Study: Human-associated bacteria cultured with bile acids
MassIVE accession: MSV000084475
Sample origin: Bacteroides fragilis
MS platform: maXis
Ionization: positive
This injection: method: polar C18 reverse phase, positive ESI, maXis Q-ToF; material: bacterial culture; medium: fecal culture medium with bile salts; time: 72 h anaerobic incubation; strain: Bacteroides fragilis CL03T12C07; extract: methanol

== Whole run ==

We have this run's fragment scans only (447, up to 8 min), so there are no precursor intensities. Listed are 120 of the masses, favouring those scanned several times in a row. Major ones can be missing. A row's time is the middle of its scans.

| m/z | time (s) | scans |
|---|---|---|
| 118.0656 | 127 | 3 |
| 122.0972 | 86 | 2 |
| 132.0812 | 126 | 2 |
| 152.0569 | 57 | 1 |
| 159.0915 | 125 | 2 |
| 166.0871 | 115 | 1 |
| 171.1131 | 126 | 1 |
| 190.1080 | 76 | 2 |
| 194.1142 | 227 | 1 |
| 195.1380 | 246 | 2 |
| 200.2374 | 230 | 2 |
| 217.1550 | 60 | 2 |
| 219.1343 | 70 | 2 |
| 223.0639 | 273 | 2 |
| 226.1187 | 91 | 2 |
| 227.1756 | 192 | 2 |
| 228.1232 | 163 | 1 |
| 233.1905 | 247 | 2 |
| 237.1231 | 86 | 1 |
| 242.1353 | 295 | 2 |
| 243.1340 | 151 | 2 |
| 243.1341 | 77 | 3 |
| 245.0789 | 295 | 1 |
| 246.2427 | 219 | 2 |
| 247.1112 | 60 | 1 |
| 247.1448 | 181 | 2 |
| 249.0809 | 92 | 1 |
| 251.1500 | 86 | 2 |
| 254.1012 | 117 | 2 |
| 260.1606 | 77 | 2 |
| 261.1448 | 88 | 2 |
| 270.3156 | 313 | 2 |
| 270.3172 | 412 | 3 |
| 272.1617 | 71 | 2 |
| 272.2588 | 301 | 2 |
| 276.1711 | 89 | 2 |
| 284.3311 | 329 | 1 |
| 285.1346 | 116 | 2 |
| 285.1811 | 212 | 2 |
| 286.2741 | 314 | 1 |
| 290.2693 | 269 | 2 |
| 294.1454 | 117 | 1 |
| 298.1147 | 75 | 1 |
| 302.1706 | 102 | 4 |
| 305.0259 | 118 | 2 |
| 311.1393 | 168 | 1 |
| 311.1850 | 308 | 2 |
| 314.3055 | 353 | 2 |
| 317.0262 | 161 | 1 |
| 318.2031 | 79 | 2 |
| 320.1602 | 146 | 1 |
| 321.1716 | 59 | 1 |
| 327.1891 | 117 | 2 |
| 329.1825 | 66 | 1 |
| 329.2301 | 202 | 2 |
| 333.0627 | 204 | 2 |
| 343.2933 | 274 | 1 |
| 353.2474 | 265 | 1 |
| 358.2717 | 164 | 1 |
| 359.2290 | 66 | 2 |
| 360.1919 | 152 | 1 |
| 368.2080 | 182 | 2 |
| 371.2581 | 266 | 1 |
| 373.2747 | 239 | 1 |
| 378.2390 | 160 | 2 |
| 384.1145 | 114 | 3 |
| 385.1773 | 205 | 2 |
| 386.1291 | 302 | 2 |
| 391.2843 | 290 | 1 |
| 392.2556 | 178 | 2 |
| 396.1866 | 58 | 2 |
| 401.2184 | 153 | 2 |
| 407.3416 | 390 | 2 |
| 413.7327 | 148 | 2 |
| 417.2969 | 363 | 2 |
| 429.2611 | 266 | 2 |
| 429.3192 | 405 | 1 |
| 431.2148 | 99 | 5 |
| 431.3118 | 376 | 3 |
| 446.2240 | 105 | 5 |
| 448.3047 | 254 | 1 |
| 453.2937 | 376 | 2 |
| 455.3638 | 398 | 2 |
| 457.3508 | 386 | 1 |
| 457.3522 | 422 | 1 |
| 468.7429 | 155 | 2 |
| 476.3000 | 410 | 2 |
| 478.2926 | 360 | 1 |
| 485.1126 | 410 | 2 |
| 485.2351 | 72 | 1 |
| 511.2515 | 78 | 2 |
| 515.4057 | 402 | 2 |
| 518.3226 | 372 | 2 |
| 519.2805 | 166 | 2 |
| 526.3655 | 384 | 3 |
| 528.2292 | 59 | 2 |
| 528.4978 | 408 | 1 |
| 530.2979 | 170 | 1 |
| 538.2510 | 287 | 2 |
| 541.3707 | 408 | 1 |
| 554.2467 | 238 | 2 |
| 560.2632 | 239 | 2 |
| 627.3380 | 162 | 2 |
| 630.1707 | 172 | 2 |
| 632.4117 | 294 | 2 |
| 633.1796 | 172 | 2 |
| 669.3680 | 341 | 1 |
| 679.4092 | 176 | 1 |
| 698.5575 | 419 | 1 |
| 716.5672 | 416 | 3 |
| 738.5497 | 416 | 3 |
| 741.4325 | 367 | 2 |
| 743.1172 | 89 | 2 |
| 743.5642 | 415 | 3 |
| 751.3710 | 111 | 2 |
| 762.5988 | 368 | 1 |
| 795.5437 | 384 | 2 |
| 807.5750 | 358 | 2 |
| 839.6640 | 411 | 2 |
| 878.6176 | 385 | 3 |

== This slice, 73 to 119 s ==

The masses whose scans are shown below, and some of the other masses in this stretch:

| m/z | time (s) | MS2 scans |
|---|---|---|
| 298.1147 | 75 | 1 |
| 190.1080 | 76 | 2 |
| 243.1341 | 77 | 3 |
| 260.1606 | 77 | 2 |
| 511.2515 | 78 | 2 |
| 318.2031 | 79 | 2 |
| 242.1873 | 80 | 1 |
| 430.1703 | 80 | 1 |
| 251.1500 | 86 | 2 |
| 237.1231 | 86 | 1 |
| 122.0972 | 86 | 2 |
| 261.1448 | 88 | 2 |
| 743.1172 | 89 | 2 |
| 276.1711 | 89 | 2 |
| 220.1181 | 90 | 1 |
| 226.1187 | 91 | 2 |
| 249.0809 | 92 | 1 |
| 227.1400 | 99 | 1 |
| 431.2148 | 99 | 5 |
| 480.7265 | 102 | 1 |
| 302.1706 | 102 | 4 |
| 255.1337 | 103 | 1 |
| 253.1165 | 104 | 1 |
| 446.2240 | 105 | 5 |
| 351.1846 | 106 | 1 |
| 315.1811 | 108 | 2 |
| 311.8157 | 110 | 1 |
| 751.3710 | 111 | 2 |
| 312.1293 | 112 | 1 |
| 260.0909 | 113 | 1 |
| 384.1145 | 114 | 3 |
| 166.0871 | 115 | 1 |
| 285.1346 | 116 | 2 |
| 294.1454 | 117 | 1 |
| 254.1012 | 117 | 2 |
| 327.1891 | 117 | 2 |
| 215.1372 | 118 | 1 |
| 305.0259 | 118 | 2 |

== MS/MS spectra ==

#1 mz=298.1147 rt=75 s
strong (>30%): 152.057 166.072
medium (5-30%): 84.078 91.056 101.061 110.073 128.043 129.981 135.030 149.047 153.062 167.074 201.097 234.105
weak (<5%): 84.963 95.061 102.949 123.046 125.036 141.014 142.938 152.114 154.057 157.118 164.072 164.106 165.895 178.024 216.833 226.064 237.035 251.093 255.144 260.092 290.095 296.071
Ion formula C11H16N5O5+; adduct and structure open. (p = 0.99).
Fragment ions:
  166.072 = C6H8N5O+
  152.057 = C5H6N5O+
  149.047 = C6H5N4O+

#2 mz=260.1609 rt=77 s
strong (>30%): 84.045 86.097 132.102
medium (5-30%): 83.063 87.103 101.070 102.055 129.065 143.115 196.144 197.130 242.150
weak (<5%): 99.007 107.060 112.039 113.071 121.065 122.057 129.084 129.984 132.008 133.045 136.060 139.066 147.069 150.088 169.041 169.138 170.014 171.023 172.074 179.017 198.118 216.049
Tentatively Gln-Leu, CC(C)CC(NC(=O)C(N)CCC(N)=O)C(=O)O or a related isomer (C11H21N3O4, [M+H]+). (p = 0.52). Likely class: Carboxylic acids and derivatives.
Fragment ions:
  242.150 = C11H20N3O3+
  197.130 = C10H17N2O2+
  196.144 = C10H18N3O+
  132.102 = C6H14NO2+
  129.065 = C5H9N2O2+
  102.055 = C4H8NO2+
  86.097 = C5H12N+
  84.045 = C4H6NO+

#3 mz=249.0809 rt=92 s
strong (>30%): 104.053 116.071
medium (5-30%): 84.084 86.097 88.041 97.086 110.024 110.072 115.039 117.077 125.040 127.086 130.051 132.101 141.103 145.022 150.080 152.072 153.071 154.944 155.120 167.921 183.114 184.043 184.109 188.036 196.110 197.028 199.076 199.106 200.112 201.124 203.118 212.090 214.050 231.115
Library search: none. No formula scored well.

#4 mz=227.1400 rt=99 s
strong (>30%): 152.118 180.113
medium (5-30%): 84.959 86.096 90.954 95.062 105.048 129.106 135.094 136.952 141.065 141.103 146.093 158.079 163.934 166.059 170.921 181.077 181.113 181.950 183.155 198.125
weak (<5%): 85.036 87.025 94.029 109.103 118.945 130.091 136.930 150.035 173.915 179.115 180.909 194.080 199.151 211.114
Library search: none. No formula scored well. Low-mass fragments fit 141.103 C7H13N2O+, 86.096 C5H12N+.

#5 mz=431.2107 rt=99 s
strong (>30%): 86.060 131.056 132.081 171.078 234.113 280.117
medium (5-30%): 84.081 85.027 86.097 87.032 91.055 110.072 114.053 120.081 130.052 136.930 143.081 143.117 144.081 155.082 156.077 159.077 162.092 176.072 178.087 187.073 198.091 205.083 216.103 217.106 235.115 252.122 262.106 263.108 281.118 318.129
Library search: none. Formula candidates: C22H31N4O3S+ 0.10. Low-mass fragments fit 159.077 C6H11N2O3+, 144.081 C10H10N+, 143.081 C6H11N2O2+, 132.081 C9H10N+, 120.081 C8H10N+, 91.055 C7H7+, 86.097 C5H12N+, 86.060 C4H8NO+, 84.081 C5H10N+. Often a marker: 120.081 (phenylalanine immonium), 86.097 (leucine or isoleucine immonium); isomers are possible.

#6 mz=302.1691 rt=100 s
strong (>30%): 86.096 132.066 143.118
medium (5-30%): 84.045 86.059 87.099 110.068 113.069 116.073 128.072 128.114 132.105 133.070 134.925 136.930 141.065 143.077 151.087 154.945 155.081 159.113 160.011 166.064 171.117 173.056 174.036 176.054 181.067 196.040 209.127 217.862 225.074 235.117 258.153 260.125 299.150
Likely formula C13H23N3O5 ([M+H]+, ion C13H24N3O5+). This scan alone may not settle the call. (p = 0.75).
Ranked candidates for C13H23N3O5 [M+H]+:
  CC(C)CC(NC(=O)CN)C(=O)N1CC(O)CC1C(=O)O: 0.12
  none of these: 0.88
Fragment ions:
  260.125 = C10H18N3O5+
  173.056 = C6H9N2O4+
  159.113 = C7H15N2O2+
  155.081 = C7H11N2O2+
  151.087 = C8H11N2O+
  143.118 = C7H15N2O+
  141.065 = C6H9N2O2+
  132.066 = C5H10NO3+
  86.096 = C5H12N+
  84.045 = C4H6NO+

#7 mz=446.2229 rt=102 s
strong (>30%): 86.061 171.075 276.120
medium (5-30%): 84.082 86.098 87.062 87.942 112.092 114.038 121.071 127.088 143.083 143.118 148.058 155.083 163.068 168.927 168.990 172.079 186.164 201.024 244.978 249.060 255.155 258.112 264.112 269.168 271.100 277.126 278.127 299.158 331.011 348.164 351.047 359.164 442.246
Best ion formula, uncertain: C18H32N5O8+. This scan alone may not settle the call.

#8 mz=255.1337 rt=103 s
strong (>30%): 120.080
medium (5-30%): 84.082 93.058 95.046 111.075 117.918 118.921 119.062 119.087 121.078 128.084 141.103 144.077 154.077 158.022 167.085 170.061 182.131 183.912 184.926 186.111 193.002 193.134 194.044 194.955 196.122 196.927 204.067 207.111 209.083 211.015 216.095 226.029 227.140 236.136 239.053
Best ion formula, uncertain: C12H19N2O4+.

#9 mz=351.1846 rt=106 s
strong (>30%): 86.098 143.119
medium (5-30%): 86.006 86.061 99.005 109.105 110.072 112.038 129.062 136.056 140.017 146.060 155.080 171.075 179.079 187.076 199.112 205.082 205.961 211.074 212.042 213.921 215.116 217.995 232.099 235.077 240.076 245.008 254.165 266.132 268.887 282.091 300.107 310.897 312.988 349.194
Best ion formula, uncertain: C19H28ClN2O2+. This scan alone may not settle the call.

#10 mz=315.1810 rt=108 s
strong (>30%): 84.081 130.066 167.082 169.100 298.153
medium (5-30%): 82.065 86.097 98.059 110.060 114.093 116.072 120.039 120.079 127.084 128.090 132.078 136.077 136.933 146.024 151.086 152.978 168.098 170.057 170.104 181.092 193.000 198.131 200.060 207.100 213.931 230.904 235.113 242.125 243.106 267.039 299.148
Best ion formula, uncertain: C17H23N4O2+.

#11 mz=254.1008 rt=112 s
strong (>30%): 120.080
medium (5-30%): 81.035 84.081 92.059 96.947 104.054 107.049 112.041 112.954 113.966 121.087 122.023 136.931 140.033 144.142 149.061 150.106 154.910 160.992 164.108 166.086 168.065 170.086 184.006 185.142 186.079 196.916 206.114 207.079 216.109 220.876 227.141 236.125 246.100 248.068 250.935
Best ion formula, uncertain: C12H16NO5+. This scan alone may not settle the call. Much of the strong signal is not assigned to this ion.

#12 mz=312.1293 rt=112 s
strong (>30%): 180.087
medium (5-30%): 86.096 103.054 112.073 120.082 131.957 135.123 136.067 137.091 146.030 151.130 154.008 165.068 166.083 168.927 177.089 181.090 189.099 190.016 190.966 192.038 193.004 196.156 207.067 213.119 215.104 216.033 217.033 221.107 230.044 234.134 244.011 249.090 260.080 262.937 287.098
Tentatively N2,N2-Dimethylguanosine, CN(C)c1nc2c(ncn2C2OC(CO)C(O)C2O)c(=O)[nH]1 (C12H17N5O5, [M+H]+). This scan alone may not settle the call. (p = 0.51).
Ranked candidates for C12H17N5O5 [M+H]+:
  N2,N2-Dimethylguanosine, CN(C)c1nc2c(ncn2C2OC(CO)C(O)C2O)c(=O)[nH]1: 0.51
  none of these: 0.49
Fragment ions:
  234.134 = C11H16N5O+
  215.104 = C9H15N2O4+
  196.156 = C9H18N5+
  189.099 = C6H13N4O3+
  180.087 = C6H14NO5+
  166.083 = C4H12N3O4+
  103.054 = C8H7+
  86.096 = C5H12N+

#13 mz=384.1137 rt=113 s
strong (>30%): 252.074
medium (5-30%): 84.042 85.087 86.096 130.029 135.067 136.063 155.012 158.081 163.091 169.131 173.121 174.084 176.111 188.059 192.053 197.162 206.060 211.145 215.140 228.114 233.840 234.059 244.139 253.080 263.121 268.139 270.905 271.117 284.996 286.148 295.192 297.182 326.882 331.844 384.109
Tentatively S-N6-succinyladenosine, O=C(O)CC(Nc1ncnc2c1ncn2C1OC(CO)C(O)C1O)C(=O)O (C14H17N5O8, [M+H]+). (p = 0.63).
Ranked candidates for C14H17N5O8 [M+H]+:
  S-N6-succinyladenosine, O=C(O)CC(Nc1ncnc2c1ncn2C1OC(CO)C(O)C1O)C(=O)O: 0.63
  none of these: 0.37
Fragment ions:
  268.139 = C11H18N5O3+
  252.074 = C9H10N5O4+
  234.059 = C6H10N4O6+•
  228.114 = C13H14N3O+
  192.053 = C7H6N5O2+
  188.059 = C10H8N2O2+•
  158.081 = C7H12NO3+
  136.063 = C7H8N2O+•
  135.067 = C6H7N4+
  86.096 = C5H12N+

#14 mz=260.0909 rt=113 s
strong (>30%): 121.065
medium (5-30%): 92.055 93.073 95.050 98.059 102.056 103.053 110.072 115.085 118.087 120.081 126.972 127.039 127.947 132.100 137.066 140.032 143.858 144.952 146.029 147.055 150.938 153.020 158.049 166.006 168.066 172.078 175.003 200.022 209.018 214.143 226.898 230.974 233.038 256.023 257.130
Best ion formula, uncertain: C14H14NO4+. This scan alone may not settle the call.

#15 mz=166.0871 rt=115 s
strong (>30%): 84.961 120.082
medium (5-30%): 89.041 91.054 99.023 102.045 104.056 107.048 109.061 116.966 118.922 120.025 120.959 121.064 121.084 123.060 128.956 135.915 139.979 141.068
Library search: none. No formula scored well. Losses from the precursor: CH2O2 to 120.082, C2H5NO2 to 91.054. Low-mass fragments fit 120.082 C8H10N+, 91.054 C7H7+. Often a marker: 120.082 (phenylalanine immonium); isomers are possible.

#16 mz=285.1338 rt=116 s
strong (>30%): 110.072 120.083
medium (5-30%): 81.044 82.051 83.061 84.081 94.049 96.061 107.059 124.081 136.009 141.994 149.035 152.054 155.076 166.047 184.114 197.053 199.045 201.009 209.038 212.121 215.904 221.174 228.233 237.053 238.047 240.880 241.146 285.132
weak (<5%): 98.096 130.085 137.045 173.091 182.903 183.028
Best ion formula, uncertain: C15H17N4O2+. (p = 0.58).
Ranked candidates for C15H16N4O2 [M+H]+:
  CYCLO(-HIS-PHE), O=C1NC(Cc2cnc[nH]2)C(=O)NC1Cc1ccccc1: 0.39
  none of these: 0.61
Fragment ions:
  285.132 = precursor
  241.146 = C14H17N4+
  149.035 = C7H5N2O2+
  137.045 = C5H5N4O+
  110.072 = C5H8N3+
  98.096 = C6H12N+
  84.081 = C5H10N+
  83.061 = C4H7N2+
  81.044 = C4H5N2+

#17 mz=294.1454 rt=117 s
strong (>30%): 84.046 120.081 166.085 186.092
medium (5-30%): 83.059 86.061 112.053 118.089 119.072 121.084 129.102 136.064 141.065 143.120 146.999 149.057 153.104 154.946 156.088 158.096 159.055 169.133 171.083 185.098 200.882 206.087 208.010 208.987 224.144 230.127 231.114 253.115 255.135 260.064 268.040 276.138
Likely formula C14H19N3O4 ([M+H]+, ion C14H20N3O4+).

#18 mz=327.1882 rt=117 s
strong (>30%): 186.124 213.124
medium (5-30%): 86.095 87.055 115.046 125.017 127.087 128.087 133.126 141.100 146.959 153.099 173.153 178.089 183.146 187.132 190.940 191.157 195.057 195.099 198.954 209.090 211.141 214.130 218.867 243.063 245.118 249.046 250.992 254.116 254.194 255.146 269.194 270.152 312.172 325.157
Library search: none. No formula scored well. Low-mass fragments fit 87.055 C3H7N2O+.

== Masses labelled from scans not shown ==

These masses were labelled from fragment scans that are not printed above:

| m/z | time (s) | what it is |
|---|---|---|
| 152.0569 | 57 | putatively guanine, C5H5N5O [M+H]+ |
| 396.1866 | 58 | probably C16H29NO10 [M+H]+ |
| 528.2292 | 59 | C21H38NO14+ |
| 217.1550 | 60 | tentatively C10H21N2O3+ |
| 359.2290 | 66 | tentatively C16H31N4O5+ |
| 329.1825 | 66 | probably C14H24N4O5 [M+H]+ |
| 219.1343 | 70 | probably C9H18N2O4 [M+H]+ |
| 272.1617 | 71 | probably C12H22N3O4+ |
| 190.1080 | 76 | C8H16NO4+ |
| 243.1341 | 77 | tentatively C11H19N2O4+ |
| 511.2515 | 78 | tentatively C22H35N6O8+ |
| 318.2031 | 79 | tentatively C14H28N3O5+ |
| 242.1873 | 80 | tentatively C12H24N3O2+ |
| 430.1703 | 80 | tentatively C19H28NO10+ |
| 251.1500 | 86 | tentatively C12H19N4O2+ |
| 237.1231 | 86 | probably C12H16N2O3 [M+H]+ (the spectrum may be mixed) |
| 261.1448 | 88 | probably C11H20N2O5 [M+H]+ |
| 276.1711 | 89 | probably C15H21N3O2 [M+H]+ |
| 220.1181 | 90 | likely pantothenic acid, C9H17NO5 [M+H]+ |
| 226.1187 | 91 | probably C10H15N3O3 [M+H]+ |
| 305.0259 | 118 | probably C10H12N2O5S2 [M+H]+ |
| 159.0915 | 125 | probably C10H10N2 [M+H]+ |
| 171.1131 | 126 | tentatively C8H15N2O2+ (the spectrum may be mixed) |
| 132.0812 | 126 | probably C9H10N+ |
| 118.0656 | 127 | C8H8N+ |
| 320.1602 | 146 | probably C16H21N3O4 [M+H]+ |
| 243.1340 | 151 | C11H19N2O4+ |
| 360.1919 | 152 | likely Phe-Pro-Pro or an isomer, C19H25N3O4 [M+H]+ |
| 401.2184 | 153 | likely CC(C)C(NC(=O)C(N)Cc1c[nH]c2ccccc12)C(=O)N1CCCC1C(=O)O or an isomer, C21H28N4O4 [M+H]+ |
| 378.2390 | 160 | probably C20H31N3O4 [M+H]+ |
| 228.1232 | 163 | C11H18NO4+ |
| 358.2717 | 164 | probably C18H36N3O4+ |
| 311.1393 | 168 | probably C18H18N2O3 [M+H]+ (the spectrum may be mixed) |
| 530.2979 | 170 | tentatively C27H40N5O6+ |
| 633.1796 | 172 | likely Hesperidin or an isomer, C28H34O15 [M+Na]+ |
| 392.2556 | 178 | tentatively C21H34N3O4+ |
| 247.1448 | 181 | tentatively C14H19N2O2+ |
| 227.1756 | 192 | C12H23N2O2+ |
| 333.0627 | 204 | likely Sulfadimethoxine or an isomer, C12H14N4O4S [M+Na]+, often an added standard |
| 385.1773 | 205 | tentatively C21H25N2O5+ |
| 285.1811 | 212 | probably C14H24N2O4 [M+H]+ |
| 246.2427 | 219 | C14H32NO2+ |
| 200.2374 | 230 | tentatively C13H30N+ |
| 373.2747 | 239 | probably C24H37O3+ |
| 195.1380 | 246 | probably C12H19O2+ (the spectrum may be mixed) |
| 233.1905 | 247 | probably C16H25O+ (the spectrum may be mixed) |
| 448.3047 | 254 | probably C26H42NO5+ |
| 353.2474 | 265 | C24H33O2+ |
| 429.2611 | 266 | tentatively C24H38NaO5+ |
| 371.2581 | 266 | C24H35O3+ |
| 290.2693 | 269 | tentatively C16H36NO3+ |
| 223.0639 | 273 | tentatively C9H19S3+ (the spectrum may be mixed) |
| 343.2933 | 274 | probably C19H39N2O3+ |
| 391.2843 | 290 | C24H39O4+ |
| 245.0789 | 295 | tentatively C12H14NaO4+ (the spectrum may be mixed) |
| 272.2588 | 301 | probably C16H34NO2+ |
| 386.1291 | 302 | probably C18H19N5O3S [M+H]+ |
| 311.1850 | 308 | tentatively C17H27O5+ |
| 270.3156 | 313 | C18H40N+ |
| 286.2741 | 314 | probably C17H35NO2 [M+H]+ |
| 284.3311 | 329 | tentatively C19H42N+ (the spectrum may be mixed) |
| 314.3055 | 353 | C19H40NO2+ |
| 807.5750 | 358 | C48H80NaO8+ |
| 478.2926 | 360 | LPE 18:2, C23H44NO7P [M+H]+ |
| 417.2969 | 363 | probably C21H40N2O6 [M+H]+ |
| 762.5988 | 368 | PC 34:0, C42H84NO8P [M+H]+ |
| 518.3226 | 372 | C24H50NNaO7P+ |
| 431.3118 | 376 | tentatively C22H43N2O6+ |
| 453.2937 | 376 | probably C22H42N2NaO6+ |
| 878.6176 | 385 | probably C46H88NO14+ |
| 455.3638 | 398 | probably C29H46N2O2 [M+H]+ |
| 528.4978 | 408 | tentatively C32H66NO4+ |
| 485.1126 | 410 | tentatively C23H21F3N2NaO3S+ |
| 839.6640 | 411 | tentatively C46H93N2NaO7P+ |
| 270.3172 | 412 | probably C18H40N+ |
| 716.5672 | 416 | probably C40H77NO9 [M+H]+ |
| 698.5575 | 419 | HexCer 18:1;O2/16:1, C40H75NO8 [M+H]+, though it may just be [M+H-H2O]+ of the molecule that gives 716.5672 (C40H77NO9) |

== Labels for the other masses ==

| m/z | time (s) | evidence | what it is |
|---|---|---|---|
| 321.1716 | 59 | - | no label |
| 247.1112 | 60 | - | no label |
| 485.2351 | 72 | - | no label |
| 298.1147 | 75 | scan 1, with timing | C11H16N5O5+, though it may just be [M+K]+ of the molecule that gives 260.1606 (tentatively Gln-Leu or an isomer) |
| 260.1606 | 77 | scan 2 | tentatively Gln-Leu or an isomer, C11H21N3O4 [M+H]+ |
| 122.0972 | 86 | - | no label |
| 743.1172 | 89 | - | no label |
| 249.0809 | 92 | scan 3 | no label |
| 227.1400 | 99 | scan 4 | no label |
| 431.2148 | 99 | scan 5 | no label |
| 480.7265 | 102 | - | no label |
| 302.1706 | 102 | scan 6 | probably C13H23N3O5 [M+H]+ |
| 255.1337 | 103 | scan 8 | tentatively C12H19N2O4+ |
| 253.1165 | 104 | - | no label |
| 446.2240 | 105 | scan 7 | tentatively C18H32N5O8+ |
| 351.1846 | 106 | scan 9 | tentatively C19H28ClN2O2+ |
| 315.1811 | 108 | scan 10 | tentatively C17H23N4O2+ |
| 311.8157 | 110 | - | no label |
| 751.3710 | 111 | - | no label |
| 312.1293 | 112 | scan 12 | tentatively N2,N2-Dimethylguanosine, C12H17N5O5 [M+H]+ |
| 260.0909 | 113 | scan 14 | tentatively C14H14NO4+ |
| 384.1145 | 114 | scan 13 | tentatively S-N6-succinyladenosine, C14H17N5O8 [M+H]+ |
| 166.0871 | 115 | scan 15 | no label |
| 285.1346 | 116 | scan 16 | tentatively C15H17N4O2+ |
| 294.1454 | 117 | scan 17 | probably C14H19N3O4 [M+H]+ |
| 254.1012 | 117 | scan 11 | tentatively C12H16NO5+ (the spectrum may be mixed) |
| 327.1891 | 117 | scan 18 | no label |
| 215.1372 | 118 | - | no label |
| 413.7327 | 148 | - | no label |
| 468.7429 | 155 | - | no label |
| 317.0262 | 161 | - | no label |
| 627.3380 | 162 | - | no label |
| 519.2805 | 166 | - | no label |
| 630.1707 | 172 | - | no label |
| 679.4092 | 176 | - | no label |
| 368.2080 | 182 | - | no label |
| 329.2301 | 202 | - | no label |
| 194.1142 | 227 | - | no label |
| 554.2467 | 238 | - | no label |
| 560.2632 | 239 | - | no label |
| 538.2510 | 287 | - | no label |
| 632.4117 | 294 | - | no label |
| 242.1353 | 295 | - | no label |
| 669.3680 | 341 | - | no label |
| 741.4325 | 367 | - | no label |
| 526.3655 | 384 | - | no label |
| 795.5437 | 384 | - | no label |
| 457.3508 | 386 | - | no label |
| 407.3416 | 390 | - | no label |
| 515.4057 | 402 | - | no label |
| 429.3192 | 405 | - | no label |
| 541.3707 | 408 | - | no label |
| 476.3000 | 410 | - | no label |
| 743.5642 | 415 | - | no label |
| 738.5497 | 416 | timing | probably [M+Na]+ of the molecule that gives 716.5672 (C40H77NO9) |
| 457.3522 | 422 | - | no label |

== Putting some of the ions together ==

- At 416 s, 2 masses probably come from one molecule, C40H77NO9: 716.5672 [M+H]+ and 738.5497 [M+Na]+.